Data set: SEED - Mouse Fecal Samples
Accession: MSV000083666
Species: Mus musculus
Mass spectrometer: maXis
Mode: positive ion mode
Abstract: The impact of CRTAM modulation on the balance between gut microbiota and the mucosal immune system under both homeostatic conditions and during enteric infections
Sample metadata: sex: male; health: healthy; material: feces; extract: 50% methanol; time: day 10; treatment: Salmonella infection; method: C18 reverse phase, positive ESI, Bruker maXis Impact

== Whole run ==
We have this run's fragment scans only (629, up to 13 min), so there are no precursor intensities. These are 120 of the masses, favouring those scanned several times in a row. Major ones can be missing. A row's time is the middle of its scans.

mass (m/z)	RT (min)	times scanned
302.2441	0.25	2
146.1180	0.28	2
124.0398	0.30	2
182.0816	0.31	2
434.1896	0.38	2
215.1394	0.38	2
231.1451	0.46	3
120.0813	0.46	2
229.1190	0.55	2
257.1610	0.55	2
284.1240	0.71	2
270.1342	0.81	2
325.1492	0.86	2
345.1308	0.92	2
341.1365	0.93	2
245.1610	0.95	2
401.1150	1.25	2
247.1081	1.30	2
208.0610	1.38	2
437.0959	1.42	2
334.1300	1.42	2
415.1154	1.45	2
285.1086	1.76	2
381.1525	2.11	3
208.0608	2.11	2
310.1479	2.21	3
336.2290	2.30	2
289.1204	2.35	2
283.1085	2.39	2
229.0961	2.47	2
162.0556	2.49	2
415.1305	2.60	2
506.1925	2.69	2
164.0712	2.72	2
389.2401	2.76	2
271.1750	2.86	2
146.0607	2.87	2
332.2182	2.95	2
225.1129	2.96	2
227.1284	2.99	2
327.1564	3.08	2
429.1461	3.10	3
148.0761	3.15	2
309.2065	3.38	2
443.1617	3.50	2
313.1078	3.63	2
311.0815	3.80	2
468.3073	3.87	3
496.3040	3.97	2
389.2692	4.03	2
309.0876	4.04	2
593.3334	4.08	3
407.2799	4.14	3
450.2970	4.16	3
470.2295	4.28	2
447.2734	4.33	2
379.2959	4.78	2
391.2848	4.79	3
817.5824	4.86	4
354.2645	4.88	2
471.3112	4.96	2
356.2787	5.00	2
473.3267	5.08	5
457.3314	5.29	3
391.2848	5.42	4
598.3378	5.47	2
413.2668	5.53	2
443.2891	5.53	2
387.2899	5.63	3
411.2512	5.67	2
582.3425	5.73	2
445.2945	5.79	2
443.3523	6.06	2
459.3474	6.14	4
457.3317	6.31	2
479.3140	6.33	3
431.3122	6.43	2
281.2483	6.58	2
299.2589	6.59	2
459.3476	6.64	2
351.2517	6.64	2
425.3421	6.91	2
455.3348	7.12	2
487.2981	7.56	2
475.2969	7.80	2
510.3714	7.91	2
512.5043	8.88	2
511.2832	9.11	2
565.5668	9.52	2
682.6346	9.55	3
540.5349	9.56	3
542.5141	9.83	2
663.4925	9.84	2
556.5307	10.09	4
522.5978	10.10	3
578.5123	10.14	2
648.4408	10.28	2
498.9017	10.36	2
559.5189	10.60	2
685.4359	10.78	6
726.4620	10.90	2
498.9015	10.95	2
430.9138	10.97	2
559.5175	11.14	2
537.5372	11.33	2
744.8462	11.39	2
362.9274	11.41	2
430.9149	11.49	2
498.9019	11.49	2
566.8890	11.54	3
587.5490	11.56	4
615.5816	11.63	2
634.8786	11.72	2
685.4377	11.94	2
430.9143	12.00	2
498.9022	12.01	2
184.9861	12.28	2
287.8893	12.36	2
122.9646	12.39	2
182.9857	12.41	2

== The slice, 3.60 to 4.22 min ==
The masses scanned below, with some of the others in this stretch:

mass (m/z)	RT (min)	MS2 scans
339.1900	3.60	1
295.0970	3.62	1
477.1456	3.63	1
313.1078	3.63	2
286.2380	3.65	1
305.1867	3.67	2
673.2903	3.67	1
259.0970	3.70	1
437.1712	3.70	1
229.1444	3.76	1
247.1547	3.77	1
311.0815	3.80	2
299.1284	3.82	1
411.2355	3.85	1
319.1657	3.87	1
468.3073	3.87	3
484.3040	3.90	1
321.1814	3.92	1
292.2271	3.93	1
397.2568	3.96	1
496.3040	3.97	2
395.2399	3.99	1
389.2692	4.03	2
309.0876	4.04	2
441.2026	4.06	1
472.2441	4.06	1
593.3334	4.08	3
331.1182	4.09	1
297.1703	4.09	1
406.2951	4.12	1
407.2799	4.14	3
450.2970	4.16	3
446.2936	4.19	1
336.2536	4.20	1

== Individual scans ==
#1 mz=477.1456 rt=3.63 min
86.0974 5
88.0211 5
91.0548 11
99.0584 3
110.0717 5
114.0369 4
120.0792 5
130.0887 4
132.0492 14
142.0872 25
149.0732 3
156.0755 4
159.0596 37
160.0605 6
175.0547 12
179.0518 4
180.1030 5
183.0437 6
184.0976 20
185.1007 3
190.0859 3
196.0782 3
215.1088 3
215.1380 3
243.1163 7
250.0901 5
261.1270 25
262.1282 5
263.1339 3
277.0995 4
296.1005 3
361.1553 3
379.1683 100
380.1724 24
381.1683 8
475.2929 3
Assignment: Ion C19H30N2O8PS+, likely [M+H]+ of C19H29N2O8PS; structure open. Class: Carboxylic acids and derivatives.
Peak formulas, by exact mass:
379.1683 = C19H27N2O4S+
250.0901 = C13H16NO2S+
184.0976 = C9H14NO3+
180.1030 = C10H14NO2+
159.0596 = C6H11N2OS+
142.0872 = C7H12NO2+
114.0369 = C5H8NS+
91.0548 = C7H7+
88.0211 = C3H6NS+
86.0974 = C5H12N+
Candidates for C19H29N2O8PS [M+H]+, with the chance of each:
CC(C)(COP(=O)(O)O)C(O)C(=O)NCCC(=O)NCCSC(=O)Cc1ccccc1 (in silico) 0.22
not listed 0.78

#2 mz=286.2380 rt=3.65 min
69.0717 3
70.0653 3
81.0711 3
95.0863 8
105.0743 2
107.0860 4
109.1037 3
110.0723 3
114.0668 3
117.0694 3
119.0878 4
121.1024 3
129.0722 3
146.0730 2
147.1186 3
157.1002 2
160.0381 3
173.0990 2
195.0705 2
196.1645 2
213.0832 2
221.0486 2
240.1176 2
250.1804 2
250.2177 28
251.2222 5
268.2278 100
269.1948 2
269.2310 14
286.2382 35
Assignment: Ion C16H32NO3+, likely [M+H]+ of C16H31NO3; structure open.
Peak formulas, by exact mass:
286.2382 = precursor
268.2278 = C16H30NO2+
250.2177 = C16H28NO+
107.0860 = C8H11+
95.0863 = C7H11+
Candidates for C16H31NO3 [M+H]+, with the chance of each:
CC1NC(CCCCCCCCCC(=O)O)CCC1O (in silico) 0.14
not listed 0.86

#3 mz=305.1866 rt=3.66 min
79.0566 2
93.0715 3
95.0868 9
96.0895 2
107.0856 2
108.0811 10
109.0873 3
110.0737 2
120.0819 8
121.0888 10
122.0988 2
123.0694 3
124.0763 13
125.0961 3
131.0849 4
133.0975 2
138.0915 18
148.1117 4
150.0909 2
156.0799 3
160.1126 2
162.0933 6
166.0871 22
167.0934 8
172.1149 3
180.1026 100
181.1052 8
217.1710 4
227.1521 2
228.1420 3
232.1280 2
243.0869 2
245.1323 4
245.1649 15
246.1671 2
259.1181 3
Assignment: The ion is C17H25N2O3+.
Peak formulas, by exact mass:
245.1649 = C15H21N2O+
180.1026 = C10H14NO2+
166.0871 = C9H12NO2+
148.1117 = C10H14N+
138.0915 = C8H12NO+
124.0763 = C7H10NO+
120.0819 = C8H10N+
108.0811 = C7H10N+
95.0868 = C7H11+

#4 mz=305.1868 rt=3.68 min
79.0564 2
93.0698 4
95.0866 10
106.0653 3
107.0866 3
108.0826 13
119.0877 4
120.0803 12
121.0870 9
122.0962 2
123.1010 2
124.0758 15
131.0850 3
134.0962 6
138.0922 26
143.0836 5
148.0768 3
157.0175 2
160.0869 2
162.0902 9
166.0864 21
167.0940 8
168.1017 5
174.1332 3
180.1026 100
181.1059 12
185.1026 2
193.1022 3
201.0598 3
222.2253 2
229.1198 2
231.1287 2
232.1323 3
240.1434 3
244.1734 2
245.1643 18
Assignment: The ion is C17H25N2O3+.
Peak formulas, by exact mass:
180.1026 = C10H14NO2+
168.1017 = C9H14NO2+
166.0864 = C9H12NO2+
138.0922 = C8H12NO+
134.0962 = C9H12N+
124.0758 = C7H10NO+
121.0870 = C5H13O3+
120.0803 = C8H10N+
95.0866 = C7H11+

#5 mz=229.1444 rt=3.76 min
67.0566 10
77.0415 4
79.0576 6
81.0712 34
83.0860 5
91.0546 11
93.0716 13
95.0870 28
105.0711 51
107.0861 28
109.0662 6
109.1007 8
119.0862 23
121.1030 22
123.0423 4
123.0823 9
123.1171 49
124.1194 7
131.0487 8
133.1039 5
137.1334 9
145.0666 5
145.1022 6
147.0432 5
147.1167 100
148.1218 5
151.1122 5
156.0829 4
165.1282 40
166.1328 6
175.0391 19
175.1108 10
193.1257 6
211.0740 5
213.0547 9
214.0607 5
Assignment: Best ion formula, uncertain: C12H21O4+. Another ion of the same compound would help confirm this.
Peak formulas, by exact mass:
165.1282 = C11H17O+
151.1122 = C10H15O+
147.1167 = C11H15+
145.1022 = C11H13+
137.1334 = C10H17+
131.0487 = C9H7O+
123.1171 = C9H15+
119.0862 = C9H11+
109.1007 = C8H13+
107.0861 = C8H11+
105.0711 = C8H9+
91.0546 = C7H7+
83.0860 = C6H11+

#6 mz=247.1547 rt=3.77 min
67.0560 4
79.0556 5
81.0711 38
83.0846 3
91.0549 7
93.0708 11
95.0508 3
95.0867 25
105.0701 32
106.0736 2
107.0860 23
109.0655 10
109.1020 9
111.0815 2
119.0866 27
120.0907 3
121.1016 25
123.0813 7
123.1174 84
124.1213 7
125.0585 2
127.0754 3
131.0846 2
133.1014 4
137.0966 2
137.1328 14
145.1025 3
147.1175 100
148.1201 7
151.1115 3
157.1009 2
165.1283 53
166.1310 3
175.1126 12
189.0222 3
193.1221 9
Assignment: Level 3: related to FA 12:2;O2, with +H2O (+18.0106 Da). That gives C12H23O5+. Suggests water added: a hydrated form, or a less dehydrated ion of the same compound. The link is tentative.
Peak formulas, by exact mass:
193.1221 = C12H17O2+
175.1126 = C12H15O+
165.1283 = C11H17O+
157.1009 = C12H13+
151.1115 = C10H15O+
147.1175 = C11H15+
137.1328 = C10H17+
137.0966 = C9H13O+
133.1014 = C10H13+
127.0754 = C7H11O2+
123.1174 = C9H15+
123.0813 = C8H11O+
121.1016 = C9H13+
119.0866 = C9H11+
111.0815 = C7H11O+
109.1020 = C8H13+
109.0655 = C7H9O+
107.0860 = C8H11+
105.0701 = C8H9+
95.0867 = C7H11+
93.0708 = C7H9+
91.0549 = C7H7+
81.0711 = C6H9+

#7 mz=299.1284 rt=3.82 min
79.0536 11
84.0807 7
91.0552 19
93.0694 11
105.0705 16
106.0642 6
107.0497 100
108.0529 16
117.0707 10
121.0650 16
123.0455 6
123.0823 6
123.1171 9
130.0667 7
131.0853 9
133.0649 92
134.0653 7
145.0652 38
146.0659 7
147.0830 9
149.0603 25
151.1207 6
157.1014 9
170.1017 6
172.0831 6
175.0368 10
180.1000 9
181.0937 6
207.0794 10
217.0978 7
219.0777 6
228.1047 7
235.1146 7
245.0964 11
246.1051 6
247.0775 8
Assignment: Level 3: C18H18O4 | [M+H]+ | Enterolactone or isomer | O=C1OCC(Cc2cccc(O)c2)C1Cc1cccc(O)c1.
Peak formulas, by exact mass:
247.0775 = C17H11O2+
245.0964 = C18H13O+
149.0603 = C9H9O2+
145.0652 = C10H9O+
133.0649 = C9H9O+
121.0650 = C8H9O+
117.0707 = C9H9+
107.0497 = C7H7O+
105.0705 = C8H9+
91.0552 = C7H7+
79.0536 = C6H7+

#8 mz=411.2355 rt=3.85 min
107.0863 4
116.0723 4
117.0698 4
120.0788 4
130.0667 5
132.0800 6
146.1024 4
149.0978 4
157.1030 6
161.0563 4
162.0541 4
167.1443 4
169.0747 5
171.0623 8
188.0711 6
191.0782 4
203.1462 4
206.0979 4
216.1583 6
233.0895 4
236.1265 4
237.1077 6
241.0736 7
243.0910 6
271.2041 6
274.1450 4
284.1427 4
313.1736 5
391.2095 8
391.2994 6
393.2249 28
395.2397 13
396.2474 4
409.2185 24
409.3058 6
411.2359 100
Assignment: Precursor loses H2O to 393.2249. Low-mass fragments fit 167.1443 C11H19O+, 117.0698 C9H9+, 107.0863 C8H11+. No formula scored well. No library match.

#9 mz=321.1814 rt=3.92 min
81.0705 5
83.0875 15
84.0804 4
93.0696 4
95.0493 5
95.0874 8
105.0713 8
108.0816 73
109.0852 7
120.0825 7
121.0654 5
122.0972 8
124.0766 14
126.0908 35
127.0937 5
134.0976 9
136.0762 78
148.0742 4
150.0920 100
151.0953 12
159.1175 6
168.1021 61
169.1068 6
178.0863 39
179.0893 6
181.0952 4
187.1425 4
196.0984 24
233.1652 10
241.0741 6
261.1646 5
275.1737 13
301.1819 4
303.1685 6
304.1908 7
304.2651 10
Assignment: Ion C17H25N2O4+, likely [M+H]+ of C17H24N2O4; structure open.
Peak formulas, by exact mass:
233.1652 = C14H21N2O+
196.0984 = C10H14NO3+
178.0863 = C10H12NO2+
168.1021 = C9H14NO2+
159.1175 = C12H15+
150.0920 = C9H12NO+
136.0762 = C8H10NO+
134.0976 = C9H12N+
126.0908 = C7H12NO+
124.0766 = C7H10NO+
122.0972 = C8H12N+
121.0654 = C8H9O+
108.0816 = C7H10N+
95.0493 = C6H7O+
93.0696 = C7H9+
84.0804 = C5H10N+
81.0705 = C6H9+

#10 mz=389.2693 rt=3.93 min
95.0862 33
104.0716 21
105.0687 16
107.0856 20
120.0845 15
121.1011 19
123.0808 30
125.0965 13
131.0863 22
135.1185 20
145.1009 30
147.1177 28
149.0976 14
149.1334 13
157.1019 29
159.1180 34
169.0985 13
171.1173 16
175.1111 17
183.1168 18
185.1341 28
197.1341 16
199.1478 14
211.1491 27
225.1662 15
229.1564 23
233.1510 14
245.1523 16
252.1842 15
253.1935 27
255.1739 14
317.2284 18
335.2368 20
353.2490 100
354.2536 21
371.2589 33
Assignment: The ion is C24H37O4+.
Peak formulas, by exact mass:
371.2589 = C24H35O3+
353.2490 = C24H33O2+
335.2368 = C24H31O+
317.2284 = C24H29+
255.1739 = C18H23O+
211.1491 = C16H19+
197.1341 = C15H17+
185.1341 = C14H17+
183.1168 = C14H15+
171.1173 = C13H15+
159.1180 = C12H15+
157.1019 = C12H13+
149.1334 = C11H17+
149.0976 = C10H13O+
147.1177 = C11H15+
145.1009 = C11H13+
131.0863 = C10H11+
125.0965 = C8H13O+
123.0808 = C8H11O+
121.1011 = C9H13+
107.0856 = C8H11+
95.0862 = C7H11+

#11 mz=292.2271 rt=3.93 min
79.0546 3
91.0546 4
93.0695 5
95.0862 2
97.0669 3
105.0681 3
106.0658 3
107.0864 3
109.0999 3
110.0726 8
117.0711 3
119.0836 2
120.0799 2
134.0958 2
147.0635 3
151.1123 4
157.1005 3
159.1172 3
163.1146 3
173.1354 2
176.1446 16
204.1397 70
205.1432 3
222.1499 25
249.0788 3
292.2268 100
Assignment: The ion is C18H30NO2+.
Peak formulas, by exact mass:
292.2268 = precursor
222.1499 = C13H20NO2+
204.1397 = C13H18NO+
176.1446 = C12H18N+
151.1123 = C10H15O+
107.0864 = C8H11+
106.0658 = C7H8N+
93.0695 = C7H9+
91.0546 = C7H7+
79.0546 = C6H7+

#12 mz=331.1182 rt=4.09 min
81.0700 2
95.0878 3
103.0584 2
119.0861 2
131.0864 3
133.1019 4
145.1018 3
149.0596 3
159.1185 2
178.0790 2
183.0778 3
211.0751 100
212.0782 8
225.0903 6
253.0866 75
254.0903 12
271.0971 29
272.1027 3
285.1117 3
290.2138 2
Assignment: Best ion formula, uncertain: C18H19O6+.
Peak formulas, by exact mass:
271.0971 = C16H15O4+
253.0866 = C16H13O3+
211.0751 = C14H11O2+
133.1019 = C10H13+

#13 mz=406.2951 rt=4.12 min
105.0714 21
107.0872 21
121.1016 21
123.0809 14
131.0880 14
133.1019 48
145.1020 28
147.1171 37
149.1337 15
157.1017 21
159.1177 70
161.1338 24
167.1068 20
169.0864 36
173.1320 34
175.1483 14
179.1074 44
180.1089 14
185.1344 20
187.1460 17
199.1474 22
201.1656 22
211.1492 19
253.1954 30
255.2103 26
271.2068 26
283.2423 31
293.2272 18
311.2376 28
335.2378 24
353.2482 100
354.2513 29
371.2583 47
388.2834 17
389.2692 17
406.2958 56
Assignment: Best ion formula, uncertain: C24H40NO4+.
Peak formulas, by exact mass:
406.2958 = precursor
389.2692 = C24H37O4+
371.2583 = C24H35O3+
353.2482 = C24H33O2+
335.2378 = C24H31O+
311.2376 = C22H31O+
293.2272 = C22H29+
283.2423 = C21H31+
271.2068 = C19H27O+
211.1492 = C16H19+
201.1656 = C15H21+
179.1074 = C11H15O2+
175.1483 = C13H19+
169.0864 = C9H13O3+
167.1068 = C10H15O2+
161.1338 = C12H17+
159.1177 = C12H15+
157.1017 = C12H13+
149.1337 = C11H17+
147.1171 = C11H15+
145.1020 = C11H13+
133.1019 = C10H13+
123.0809 = C8H11O+
121.1016 = C9H13+

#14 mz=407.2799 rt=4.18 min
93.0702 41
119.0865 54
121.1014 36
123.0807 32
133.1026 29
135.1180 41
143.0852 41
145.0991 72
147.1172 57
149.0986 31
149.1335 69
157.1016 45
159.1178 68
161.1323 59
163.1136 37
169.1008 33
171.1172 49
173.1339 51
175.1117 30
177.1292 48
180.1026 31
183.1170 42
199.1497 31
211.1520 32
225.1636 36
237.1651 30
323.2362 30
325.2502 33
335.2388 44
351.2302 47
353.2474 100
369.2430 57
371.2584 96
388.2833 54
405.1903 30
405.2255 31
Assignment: Ion C24H39O5+, likely [M+H]+ of C24H38O5; structure open.
Peak formulas, by exact mass:
371.2584 = C24H35O3+
353.2474 = C24H33O2+
335.2388 = C24H31O+
199.1497 = C15H19+
183.1170 = C14H15+
175.1117 = C12H15O+
173.1339 = C13H17+
171.1172 = C13H15+
169.1008 = C13H13+
161.1323 = C12H17+
159.1178 = C12H15+
157.1016 = C12H13+
149.1335 = C11H17+
147.1172 = C11H15+
143.0852 = C11H11+
135.1180 = C10H15+
133.1026 = C10H13+
123.0807 = C8H11O+
121.1014 = C9H13+
119.0865 = C9H11+
93.0702 = C7H9+

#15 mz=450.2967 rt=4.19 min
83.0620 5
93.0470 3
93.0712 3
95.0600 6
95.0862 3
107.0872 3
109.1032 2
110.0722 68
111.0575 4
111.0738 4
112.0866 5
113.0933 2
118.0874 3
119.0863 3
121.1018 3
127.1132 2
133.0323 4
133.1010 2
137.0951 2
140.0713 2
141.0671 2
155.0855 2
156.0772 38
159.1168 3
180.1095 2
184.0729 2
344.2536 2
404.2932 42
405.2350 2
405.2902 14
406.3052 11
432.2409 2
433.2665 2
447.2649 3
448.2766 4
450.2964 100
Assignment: Ion C24H40N3O5+, likely [M+H]+ of C24H39N3O5; structure open. Class: Carboxylic acids and derivatives.
Peak formulas, by exact mass:
450.2964 = precursor
404.2932 = C23H38N3O3+
156.0772 = C6H10N3O2+
121.1018 = C9H13+
119.0863 = C9H11+
112.0866 = C5H10N3+
110.0722 = C5H8N3+
95.0862 = C7H11+
95.0600 = C5H7N2+
93.0712 = C7H9+

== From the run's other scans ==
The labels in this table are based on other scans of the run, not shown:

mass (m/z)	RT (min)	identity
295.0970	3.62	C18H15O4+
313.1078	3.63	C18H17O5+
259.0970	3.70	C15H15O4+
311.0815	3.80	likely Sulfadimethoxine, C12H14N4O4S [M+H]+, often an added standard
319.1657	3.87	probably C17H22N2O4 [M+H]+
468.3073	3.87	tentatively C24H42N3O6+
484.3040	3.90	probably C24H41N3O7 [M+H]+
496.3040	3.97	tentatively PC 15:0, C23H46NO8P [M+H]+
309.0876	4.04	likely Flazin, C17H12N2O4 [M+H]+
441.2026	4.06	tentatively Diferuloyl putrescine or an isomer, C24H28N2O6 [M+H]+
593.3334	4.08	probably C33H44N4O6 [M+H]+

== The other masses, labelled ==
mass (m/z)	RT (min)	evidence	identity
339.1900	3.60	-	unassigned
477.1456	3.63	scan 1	probably C19H29N2O8PS [M+H]+
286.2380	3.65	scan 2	probably C16H31NO3 [M+H]+
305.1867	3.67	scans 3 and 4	C17H25N2O3+
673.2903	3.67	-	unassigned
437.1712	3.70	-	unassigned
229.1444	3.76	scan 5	tentatively C12H21O4+
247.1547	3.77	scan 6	C12H23O5+
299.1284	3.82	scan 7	tentatively Enterolactone or an isomer, C18H18O4 [M+H]+
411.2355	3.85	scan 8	unassigned
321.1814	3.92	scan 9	probably C17H24N2O4 [M+H]+
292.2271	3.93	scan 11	C18H30NO2+
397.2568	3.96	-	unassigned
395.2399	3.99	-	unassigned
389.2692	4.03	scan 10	C24H37O4+
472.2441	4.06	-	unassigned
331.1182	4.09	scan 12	tentatively C18H19O6+
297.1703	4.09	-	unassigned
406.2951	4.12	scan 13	tentatively C24H40NO4+
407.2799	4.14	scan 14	probably C24H38O5 [M+H]+
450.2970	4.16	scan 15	probably C24H39N3O5 [M+H]+
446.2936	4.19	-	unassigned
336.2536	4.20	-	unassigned